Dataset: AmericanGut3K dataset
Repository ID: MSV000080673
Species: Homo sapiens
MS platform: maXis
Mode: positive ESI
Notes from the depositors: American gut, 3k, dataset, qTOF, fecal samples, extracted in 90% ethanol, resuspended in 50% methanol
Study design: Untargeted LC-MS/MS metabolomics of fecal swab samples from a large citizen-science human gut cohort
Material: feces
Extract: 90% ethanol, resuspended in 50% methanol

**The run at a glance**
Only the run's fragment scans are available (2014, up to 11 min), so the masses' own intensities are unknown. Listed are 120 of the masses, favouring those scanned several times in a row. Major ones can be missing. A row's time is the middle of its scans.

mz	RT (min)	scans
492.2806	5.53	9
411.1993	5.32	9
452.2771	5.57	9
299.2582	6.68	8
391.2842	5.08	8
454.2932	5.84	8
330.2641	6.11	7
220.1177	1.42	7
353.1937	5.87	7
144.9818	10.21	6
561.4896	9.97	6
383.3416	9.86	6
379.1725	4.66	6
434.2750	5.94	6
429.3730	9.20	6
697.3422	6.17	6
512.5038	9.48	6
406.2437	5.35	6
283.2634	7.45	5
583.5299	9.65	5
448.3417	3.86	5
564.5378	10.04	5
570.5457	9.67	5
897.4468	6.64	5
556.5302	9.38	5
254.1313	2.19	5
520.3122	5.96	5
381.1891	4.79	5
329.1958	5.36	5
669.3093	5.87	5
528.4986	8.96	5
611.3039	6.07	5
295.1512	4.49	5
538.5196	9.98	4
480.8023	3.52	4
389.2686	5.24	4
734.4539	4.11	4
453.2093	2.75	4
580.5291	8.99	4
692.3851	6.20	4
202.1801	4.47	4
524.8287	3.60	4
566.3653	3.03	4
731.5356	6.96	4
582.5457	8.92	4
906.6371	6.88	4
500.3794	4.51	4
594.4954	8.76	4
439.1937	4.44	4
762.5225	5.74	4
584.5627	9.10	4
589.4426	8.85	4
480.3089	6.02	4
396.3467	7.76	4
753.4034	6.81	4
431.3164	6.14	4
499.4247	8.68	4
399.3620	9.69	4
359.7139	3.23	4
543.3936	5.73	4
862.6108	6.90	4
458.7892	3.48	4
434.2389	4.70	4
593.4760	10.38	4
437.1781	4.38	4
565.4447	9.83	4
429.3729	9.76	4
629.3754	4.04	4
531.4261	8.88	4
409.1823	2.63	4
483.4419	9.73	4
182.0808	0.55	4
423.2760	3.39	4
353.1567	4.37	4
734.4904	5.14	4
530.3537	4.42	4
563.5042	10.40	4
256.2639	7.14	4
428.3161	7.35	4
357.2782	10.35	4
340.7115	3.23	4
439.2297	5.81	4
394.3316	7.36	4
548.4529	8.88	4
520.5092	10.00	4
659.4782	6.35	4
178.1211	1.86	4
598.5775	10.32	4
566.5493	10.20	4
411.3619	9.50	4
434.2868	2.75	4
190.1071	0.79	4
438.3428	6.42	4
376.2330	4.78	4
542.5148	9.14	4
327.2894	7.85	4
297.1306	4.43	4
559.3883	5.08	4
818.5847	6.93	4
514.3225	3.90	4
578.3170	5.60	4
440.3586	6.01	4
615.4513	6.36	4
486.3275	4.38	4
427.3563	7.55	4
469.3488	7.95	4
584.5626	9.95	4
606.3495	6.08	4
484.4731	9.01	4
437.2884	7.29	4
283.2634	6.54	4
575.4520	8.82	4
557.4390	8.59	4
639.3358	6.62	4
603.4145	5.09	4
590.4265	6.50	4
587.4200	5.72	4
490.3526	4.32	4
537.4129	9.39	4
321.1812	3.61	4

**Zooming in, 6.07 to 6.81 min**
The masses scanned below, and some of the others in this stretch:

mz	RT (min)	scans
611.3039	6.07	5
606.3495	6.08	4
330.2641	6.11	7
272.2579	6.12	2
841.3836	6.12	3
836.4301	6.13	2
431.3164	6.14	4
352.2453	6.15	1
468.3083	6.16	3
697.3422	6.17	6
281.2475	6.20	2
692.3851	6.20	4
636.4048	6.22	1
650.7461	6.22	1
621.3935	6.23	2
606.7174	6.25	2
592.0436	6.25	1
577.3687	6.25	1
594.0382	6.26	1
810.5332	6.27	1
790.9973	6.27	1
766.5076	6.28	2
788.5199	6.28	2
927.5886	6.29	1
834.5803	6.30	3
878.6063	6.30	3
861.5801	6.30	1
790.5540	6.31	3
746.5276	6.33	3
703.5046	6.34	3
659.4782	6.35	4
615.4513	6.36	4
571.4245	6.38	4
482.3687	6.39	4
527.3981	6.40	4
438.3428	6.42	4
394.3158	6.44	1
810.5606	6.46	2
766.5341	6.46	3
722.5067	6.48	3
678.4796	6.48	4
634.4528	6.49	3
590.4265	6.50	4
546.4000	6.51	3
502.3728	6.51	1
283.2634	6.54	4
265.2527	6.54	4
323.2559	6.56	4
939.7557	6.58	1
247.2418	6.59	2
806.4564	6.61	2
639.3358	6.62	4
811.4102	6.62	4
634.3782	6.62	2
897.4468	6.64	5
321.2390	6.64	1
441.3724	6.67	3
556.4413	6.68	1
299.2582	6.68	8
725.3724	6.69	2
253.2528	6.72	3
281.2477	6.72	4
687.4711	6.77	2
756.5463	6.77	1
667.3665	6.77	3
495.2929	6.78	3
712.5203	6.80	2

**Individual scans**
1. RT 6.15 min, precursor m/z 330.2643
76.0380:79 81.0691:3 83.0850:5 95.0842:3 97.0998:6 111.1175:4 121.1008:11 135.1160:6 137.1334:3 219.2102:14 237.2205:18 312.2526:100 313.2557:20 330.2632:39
Neutral formula C18H35NO4 ([M+H]+); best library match 3-hydroxyhexadecanoyl glycine, SMILES O=C(O)CNC(=O)CC(O)CCCCCCCCCCCCC. The spectrum does not place double bonds or branches.
Peak formulas, by exact mass: 81.0691 C6H9+ | 83.0850 C6H11+ | 111.1175 C8H15+ | 121.1008 C9H13+ | 135.1160 C10H15+ | 219.2102 C16H27+ | 237.2205 C16H29O+ (C2H7NO3 lost) | 312.2526 C18H34NO3+ (H2O lost) | 330.2632 C18H36NO4+ precursor

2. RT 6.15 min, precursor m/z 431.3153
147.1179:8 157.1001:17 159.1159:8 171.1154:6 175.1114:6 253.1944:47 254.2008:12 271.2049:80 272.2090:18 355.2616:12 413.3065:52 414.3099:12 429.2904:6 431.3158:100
Ion formula C27H43O4+; adduct and structure open. A better scan would help confirm this.
Peak formulas, by exact mass: 157.1001 C12H13+ | 159.1159 C12H15+ | 175.1114 C12H15O+ | 253.1944 C19H25+ | 271.2049 C19H27O+ | 355.2616 C24H35O2+ (C3H8O2 lost) | 431.3158 C27H43O4+ precursor

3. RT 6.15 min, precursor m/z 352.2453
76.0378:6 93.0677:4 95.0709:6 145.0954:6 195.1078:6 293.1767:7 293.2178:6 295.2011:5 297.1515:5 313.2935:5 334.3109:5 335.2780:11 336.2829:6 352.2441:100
Comes out with scan 1, and the two masses fit one molecule, C18H35NO4, as [M+H]+ there and [M+Na]+ here. So this ion is probably C18H35NNaO4+.

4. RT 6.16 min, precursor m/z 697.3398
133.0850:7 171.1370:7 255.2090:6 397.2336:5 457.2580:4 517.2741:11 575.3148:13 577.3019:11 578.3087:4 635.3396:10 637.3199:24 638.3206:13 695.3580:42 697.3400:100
Best ion formula, uncertain: C33H54NaO14+. A better scan would help confirm this.
Peak formulas, by exact mass: 133.0850 C6H13O3+ | 171.1370 C10H19O2+ | 397.2336 C23H34NaO4+ | 517.2741 C27H42NaO8+ | 577.3019 C31H45O10+ | 578.3087 C31H46O10+• | 635.3396 C32H52NaO11+ (CH2O3 lost) | 697.3400 C33H54NaO14+ precursor

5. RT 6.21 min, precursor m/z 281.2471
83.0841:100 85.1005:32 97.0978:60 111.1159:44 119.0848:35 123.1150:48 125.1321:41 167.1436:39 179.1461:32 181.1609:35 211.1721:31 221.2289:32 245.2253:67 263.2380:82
Ion formula C18H33O2+; adduct and structure open. A better scan would help confirm this.

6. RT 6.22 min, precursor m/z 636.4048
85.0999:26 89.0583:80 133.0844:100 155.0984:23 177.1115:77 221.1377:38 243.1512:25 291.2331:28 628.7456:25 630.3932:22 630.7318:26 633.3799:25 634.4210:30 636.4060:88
No confident formula. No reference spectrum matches.

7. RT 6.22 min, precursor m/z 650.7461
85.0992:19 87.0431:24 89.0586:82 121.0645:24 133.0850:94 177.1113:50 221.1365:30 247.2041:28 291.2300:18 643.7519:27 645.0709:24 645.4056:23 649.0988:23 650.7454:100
Fragments with one fitting formula: 121.0645 C8H9O+, 87.0431 C4H7O2+. No confident formula. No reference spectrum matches.

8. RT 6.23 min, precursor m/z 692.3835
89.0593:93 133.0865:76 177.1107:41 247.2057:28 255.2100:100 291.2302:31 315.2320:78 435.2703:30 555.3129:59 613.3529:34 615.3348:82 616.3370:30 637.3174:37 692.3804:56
Best ion formula, uncertain: C33H58NO14+. A better scan would help confirm this.
Peak formulas, by exact mass: 89.0593 C4H9O2+ | 133.0865 C6H13O3+ | 247.2057 C17H27O+ | 255.2100 C19H27+ | 291.2302 C19H31O2+ | 315.2320 C21H31O2+ | 555.3129 C29H47O10+ | 615.3348 C31H51O12+ (C2H7NO2 lost) | 692.3804 C33H58NO14+ precursor

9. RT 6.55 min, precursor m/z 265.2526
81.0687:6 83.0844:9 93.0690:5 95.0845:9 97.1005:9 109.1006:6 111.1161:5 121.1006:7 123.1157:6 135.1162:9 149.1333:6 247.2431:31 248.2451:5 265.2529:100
Ion formula C18H33O+; adduct and structure open.
Peak formulas, by exact mass: 83.0844 C6H11+ | 93.0690 C7H9+ | 95.0845 C7H11+ | 97.1005 C7H13+ | 109.1006 C8H13+ | 111.1161 C8H15+ | 121.1006 C9H13+ | 123.1157 C9H15+ | 135.1162 C10H15+ | 265.2529 C18H33O+ precursor

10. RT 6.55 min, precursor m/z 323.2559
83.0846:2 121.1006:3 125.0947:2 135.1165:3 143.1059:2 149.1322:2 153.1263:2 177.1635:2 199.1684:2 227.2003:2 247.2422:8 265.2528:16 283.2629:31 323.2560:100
Best ion formula, uncertain: C18H36NaO3+.
Peak formulas, by exact mass: 83.0846 C6H11+ | 121.1006 C9H13+ | 135.1165 C10H15+ | 143.1059 C8H15O2+ | 149.1322 C11H17+ | 153.1263 C10H17O+ | 177.1635 C13H21+ | 199.1684 C12H23O2+ | 227.2003 C14H27O2+ (C4H9NaO lost) | 247.2422 C18H31+ | 265.2528 C18H33O+ | 283.2629 C18H35O2+ (HNaO lost) | 323.2560 C18H36NaO3+ precursor

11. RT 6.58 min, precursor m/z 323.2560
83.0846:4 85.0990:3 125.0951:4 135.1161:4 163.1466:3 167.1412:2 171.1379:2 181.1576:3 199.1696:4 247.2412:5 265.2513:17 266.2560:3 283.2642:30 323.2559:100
Best ion formula, uncertain: C18H36NaO3+.
Peak formulas, by exact mass: 83.0846 C6H11+ | 125.0951 C8H13O+ | 135.1161 C10H15+ | 167.1412 C9H20NaO+ | 171.1379 C10H19O2+ | 181.1576 C12H21O+ | 199.1696 C12H23O2+ | 247.2412 C18H31+ | 265.2513 C18H33O+ | 323.2559 C18H36NaO3+ precursor

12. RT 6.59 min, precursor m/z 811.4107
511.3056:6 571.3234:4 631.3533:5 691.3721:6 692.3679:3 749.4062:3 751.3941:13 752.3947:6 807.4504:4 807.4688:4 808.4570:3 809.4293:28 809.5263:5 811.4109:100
Best ion formula, uncertain: C39H64NaO16+. A better scan would help confirm this.

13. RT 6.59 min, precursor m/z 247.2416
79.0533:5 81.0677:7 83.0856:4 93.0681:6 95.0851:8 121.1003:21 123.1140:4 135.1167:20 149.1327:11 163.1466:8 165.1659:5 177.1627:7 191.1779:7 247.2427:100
Ion formula C18H31+; adduct and structure open. A better scan would help confirm this.
Peak formulas, by exact mass: 79.0533 C6H7+ | 83.0856 C6H11+ | 95.0851 C7H11+ | 121.1003 C9H13+ | 135.1167 C10H15+ | 149.1327 C11H17+ (C7H14 lost) | 177.1627 C13H21+ (C5H10 lost) | 247.2427 C18H31+ precursor

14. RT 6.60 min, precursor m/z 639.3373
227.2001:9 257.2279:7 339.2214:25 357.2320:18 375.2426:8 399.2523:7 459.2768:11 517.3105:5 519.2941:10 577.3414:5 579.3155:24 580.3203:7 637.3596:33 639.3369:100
Best ion formula, uncertain: C31H52NaO12+. A better scan would help confirm this.

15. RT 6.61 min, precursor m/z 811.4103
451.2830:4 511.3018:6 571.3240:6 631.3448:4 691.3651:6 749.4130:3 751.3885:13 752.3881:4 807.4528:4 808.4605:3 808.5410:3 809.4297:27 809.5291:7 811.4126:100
Precursor loses C2H4O2 to 751.3885, C6H12O6 to 631.3448. No confident formula. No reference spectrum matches.

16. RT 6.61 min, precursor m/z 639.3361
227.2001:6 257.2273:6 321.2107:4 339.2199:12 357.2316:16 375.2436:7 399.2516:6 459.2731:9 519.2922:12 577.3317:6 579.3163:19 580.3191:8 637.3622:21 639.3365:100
Best ion formula, uncertain: C31H52NaO12+. A better scan would help confirm this.

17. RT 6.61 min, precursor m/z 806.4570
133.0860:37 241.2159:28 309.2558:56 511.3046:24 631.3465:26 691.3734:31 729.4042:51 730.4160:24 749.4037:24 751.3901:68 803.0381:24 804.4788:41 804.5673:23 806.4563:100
Best ion formula, uncertain: C39H68NO16+. A better scan would help confirm this.

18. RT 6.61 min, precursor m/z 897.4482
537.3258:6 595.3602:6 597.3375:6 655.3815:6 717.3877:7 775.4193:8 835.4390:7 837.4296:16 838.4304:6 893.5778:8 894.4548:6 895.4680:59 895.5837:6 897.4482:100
Best ion formula, uncertain: C43H70NaO18+. A better scan would help confirm this.

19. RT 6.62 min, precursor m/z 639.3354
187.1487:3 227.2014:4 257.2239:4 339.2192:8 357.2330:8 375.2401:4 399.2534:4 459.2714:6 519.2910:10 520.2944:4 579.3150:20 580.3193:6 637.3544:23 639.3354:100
Best ion formula, uncertain: C31H52NaO12+. A better scan would help confirm this.

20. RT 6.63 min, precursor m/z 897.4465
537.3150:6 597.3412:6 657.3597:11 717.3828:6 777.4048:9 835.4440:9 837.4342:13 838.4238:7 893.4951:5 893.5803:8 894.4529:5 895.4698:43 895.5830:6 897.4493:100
Precursor loses C6H12O6 to 717.3828. No confident formula. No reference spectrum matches.

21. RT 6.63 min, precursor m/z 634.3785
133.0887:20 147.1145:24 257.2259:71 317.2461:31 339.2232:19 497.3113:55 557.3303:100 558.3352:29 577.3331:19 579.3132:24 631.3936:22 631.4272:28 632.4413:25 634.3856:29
Best ion formula, uncertain: C31H56NO12+. Another ion of the same compound would help confirm this.
Peak formulas, by exact mass: 257.2259 C19H29+ | 317.2461 C21H33O2+ | 497.3113 C27H45O8+ | 557.3303 C29H49O10+ (C2H7NO2 lost) | 634.3856 C31H56NO12+ precursor

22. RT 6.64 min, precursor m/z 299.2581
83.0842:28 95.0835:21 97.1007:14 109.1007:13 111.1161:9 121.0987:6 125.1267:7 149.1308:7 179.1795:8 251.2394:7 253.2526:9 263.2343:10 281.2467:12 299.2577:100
Ion formula C18H35O3+; adduct and structure open.

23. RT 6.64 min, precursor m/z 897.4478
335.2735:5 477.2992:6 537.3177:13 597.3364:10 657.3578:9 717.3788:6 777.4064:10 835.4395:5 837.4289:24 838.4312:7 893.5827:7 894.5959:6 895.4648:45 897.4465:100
Best ion formula, uncertain: C43H70NaO18+. A better scan would help confirm this.
Peak formulas, by exact mass: 335.2735 C25H35+ | 477.2992 C31H41O4+ | 537.3177 C31H46NaO6+ | 597.3364 C33H50NaO8+ | 657.3578 C35H54NaO10+ | 717.3788 C37H58NaO12+ | 777.4064 C41H61O14+ | 835.4395 C42H68NaO15+ (CH2O3 lost) | 837.4289 C43H65O16+ | 897.4465 C43H70NaO18+ precursor

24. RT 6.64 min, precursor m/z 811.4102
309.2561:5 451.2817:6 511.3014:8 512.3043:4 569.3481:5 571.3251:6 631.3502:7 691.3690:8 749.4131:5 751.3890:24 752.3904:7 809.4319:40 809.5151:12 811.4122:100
Precursor loses C2H4O2 to 751.3890. No confident formula. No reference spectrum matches.

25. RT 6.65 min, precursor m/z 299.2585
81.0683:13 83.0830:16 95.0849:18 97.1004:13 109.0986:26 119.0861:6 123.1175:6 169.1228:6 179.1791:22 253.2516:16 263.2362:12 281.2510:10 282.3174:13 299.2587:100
Ion formula C18H35O3+; adduct and structure open. A better scan would help confirm this.

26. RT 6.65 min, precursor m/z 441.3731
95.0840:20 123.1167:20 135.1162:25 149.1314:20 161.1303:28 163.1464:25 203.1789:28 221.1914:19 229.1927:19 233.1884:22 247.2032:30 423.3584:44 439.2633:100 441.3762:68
Fragments with one fitting formula: 135.1162 C10H15+, 123.1167 C9H15+. No confident formula. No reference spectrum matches.

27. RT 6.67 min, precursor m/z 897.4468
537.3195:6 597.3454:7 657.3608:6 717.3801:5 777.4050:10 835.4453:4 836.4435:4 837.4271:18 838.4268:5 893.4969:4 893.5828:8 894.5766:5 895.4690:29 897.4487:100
Best ion formula, uncertain: C43H70NaO18+. A better scan would help confirm this.
Peak formulas, by exact mass: 537.3195 C31H46NaO6+ | 657.3608 C35H54NaO10+ | 717.3801 C37H58NaO12+ | 835.4453 C42H68NaO15+ (CH2O3 lost) | 837.4271 C43H65O16+ | 838.4268 C41H67NaO16+• | 897.4487 C43H70NaO18+ precursor

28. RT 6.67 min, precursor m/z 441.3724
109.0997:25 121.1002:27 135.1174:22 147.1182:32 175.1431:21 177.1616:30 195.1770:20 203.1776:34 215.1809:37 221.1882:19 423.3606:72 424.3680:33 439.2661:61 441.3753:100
Precursor loses H2O to 423.3606. Fragments with one fitting formula: 121.1002 C9H13+. No confident formula. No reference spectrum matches.

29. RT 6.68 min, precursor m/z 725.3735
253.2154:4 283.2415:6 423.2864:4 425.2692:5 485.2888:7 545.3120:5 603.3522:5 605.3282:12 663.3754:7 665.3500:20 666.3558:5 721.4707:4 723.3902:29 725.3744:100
Best ion formula, uncertain: C35H58NaO14+. A better scan would help confirm this.

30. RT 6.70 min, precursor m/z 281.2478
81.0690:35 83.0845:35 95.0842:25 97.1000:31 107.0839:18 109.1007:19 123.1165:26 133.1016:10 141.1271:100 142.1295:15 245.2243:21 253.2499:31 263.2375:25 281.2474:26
Ion formula C18H33O2+; adduct and structure open. A better scan would help confirm this.
Peak formulas, by exact mass: 81.0690 C6H9+ | 83.0845 C6H11+ | 97.1000 C7H13+ | 109.1007 C8H13+ | 123.1165 C9H15+ | 133.1016 C10H13+ | 141.1271 C9H17O+ | 263.2375 C18H31O+ (H2O lost) | 281.2474 C18H33O2+ precursor

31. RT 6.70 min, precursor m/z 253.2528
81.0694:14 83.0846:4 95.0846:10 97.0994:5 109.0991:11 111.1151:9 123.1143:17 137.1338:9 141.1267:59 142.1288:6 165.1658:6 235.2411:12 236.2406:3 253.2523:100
Best ion formula, uncertain: C17H33O+. A better scan would help confirm this.
Peak formulas, by exact mass: 81.0694 C6H9+ | 83.0846 C6H11+ | 95.0846 C7H11+ | 141.1267 C9H17O+ | 235.2411 C17H31+ (H2O lost) | 253.2523 C17H33O+ precursor
Structure candidates for C17H32O [M+H]+, most likely first: heptadec-16-en-7-one, C=CCCCCCCCCC(=O)CCCCCC: 10% | 4-(4-pentylcyclohexyl)cyclohexan-1-ol, CCCCCC1CCC(C2CCC(O)CC2)CC1: 5% | heptadec-16-en-2-one, C=CCCCCCCCCCCCCCC(C)=O: 3% | other: 82%

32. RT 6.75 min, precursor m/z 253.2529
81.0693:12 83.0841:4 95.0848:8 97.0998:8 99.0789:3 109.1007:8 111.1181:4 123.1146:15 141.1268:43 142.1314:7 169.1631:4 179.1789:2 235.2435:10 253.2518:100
Best ion formula, uncertain: C17H33O+. A better scan would help confirm this.
Peak formulas, by exact mass: 81.0693 C6H9+ | 95.0848 C7H11+ | 109.1007 C8H13+ | 141.1268 C9H17O+ | 179.1789 C13H23+ (C4H10O lost) | 253.2518 C17H33O+ precursor

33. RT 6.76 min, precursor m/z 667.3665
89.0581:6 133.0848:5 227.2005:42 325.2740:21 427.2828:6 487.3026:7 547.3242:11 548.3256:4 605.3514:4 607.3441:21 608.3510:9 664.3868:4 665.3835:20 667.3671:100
Precursor loses C2H4O2 to 607.3441, C6H12O6 to 487.3026. No confident formula. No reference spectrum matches.

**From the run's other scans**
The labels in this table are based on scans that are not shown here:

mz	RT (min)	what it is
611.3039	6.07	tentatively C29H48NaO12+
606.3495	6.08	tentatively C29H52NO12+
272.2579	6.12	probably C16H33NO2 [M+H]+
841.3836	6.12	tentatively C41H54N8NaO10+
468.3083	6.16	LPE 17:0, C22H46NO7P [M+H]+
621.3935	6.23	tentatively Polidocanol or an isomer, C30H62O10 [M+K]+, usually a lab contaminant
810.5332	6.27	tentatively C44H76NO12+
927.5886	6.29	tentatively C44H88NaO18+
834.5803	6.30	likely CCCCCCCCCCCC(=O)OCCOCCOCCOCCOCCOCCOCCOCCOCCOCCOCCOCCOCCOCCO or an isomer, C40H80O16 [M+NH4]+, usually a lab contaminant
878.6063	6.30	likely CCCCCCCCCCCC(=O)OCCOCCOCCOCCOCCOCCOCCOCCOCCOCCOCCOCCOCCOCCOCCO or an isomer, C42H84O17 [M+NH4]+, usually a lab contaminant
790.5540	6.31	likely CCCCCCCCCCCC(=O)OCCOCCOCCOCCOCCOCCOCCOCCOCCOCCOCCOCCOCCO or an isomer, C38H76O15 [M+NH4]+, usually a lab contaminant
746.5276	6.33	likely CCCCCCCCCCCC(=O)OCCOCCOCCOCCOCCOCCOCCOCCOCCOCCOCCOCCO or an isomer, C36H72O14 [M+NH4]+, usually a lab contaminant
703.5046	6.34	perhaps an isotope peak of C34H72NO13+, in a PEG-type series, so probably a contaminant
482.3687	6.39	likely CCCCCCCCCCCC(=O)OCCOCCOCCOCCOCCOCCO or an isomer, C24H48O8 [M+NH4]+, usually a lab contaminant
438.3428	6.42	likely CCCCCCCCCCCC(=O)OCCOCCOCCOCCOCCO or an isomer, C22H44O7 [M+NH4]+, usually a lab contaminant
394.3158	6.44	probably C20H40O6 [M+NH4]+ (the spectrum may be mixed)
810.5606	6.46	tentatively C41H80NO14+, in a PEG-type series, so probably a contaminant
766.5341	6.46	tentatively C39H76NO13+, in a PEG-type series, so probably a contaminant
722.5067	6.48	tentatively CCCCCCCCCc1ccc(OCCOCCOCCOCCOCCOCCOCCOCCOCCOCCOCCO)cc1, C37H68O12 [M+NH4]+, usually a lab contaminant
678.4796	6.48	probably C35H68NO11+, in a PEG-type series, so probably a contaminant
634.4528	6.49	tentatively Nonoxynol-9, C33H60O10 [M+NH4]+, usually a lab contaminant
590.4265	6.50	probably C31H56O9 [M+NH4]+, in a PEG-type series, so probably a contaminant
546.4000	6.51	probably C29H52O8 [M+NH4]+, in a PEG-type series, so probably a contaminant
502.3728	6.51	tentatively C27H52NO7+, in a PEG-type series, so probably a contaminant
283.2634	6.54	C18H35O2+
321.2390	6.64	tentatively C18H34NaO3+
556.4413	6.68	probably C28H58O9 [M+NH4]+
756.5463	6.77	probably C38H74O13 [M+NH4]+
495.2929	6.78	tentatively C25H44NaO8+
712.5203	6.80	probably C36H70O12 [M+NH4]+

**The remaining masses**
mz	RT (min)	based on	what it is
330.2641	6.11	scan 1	putatively 3-hydroxyhexadecanoyl glycine or an isomer, C18H35NO4 [M+H]+
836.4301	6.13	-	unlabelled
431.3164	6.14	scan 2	probably C27H43O4+
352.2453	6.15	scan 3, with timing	probably [M+Na]+ of the molecule that gives 330.2641 (putatively 3-hydroxyhexadecanoyl glycine or an isomer)
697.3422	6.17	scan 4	tentatively C33H54NaO14+
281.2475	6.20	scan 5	probably C18H33O2+
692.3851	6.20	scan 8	tentatively C33H58NO14+
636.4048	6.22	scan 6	unlabelled
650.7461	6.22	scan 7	unlabelled
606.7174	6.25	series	probably a PEG-type polymer or detergent, one of a series with steps of C2H4O
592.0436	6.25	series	probably a PEG-type polymer or detergent, one of a series with steps of C2H4O
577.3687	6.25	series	probably a PEG-type polymer or detergent, one of a series with steps of C2H4O
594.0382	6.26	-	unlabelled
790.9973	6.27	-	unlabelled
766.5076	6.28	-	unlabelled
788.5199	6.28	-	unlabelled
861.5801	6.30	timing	probably [M+H]+ of the molecule that gives 878.6063 (C42H84O17), usually a lab contaminant
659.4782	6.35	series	probably a PEG-type polymer or detergent, one of a series with steps of C2H4O
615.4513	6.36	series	probably a PEG-type polymer or detergent, one of a series with steps of C2H4O
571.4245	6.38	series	probably a PEG-type polymer or detergent, one of a series with steps of C2H4O
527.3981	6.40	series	probably a PEG-type polymer or detergent, one of a series with steps of C2H4O
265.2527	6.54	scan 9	C18H33O+
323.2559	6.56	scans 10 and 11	tentatively C18H36NaO3+
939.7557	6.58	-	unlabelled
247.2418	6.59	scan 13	probably C18H31+
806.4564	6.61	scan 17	tentatively C39H68NO16+
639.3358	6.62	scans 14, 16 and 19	tentatively C31H52NaO12+
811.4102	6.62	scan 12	tentatively C39H64NaO16+
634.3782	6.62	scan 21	tentatively C31H56NO12+
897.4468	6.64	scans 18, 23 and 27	tentatively C43H70NaO18+
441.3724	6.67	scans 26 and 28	unlabelled
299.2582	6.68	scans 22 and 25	probably C18H35O3+
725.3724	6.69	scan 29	tentatively C35H58NaO14+
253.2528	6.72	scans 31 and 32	tentatively C17H33O+
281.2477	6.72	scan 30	probably C18H33O2+
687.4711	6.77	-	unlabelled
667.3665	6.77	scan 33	unlabelled

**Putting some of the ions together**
- At 6.11 min, 2 masses probably come from one molecule, putatively 3-hydroxyhexadecanoyl glycine or an isomer (C18H35NO4): 330.2641 [M+H]+ and 352.2453 [M+Na]+.
- At 6.30 min, 2 masses probably come from one molecule, likely CCCCCCCCCCCC(=O)OCCOCCOCCOCCOCCOCCOCCOCCOCCOCCOCCOCCOCCOCCOCCO or an isomer (C42H84O17), usually a lab contaminant: 878.6063 [M+NH4]+ and 861.5801 [M+H]+.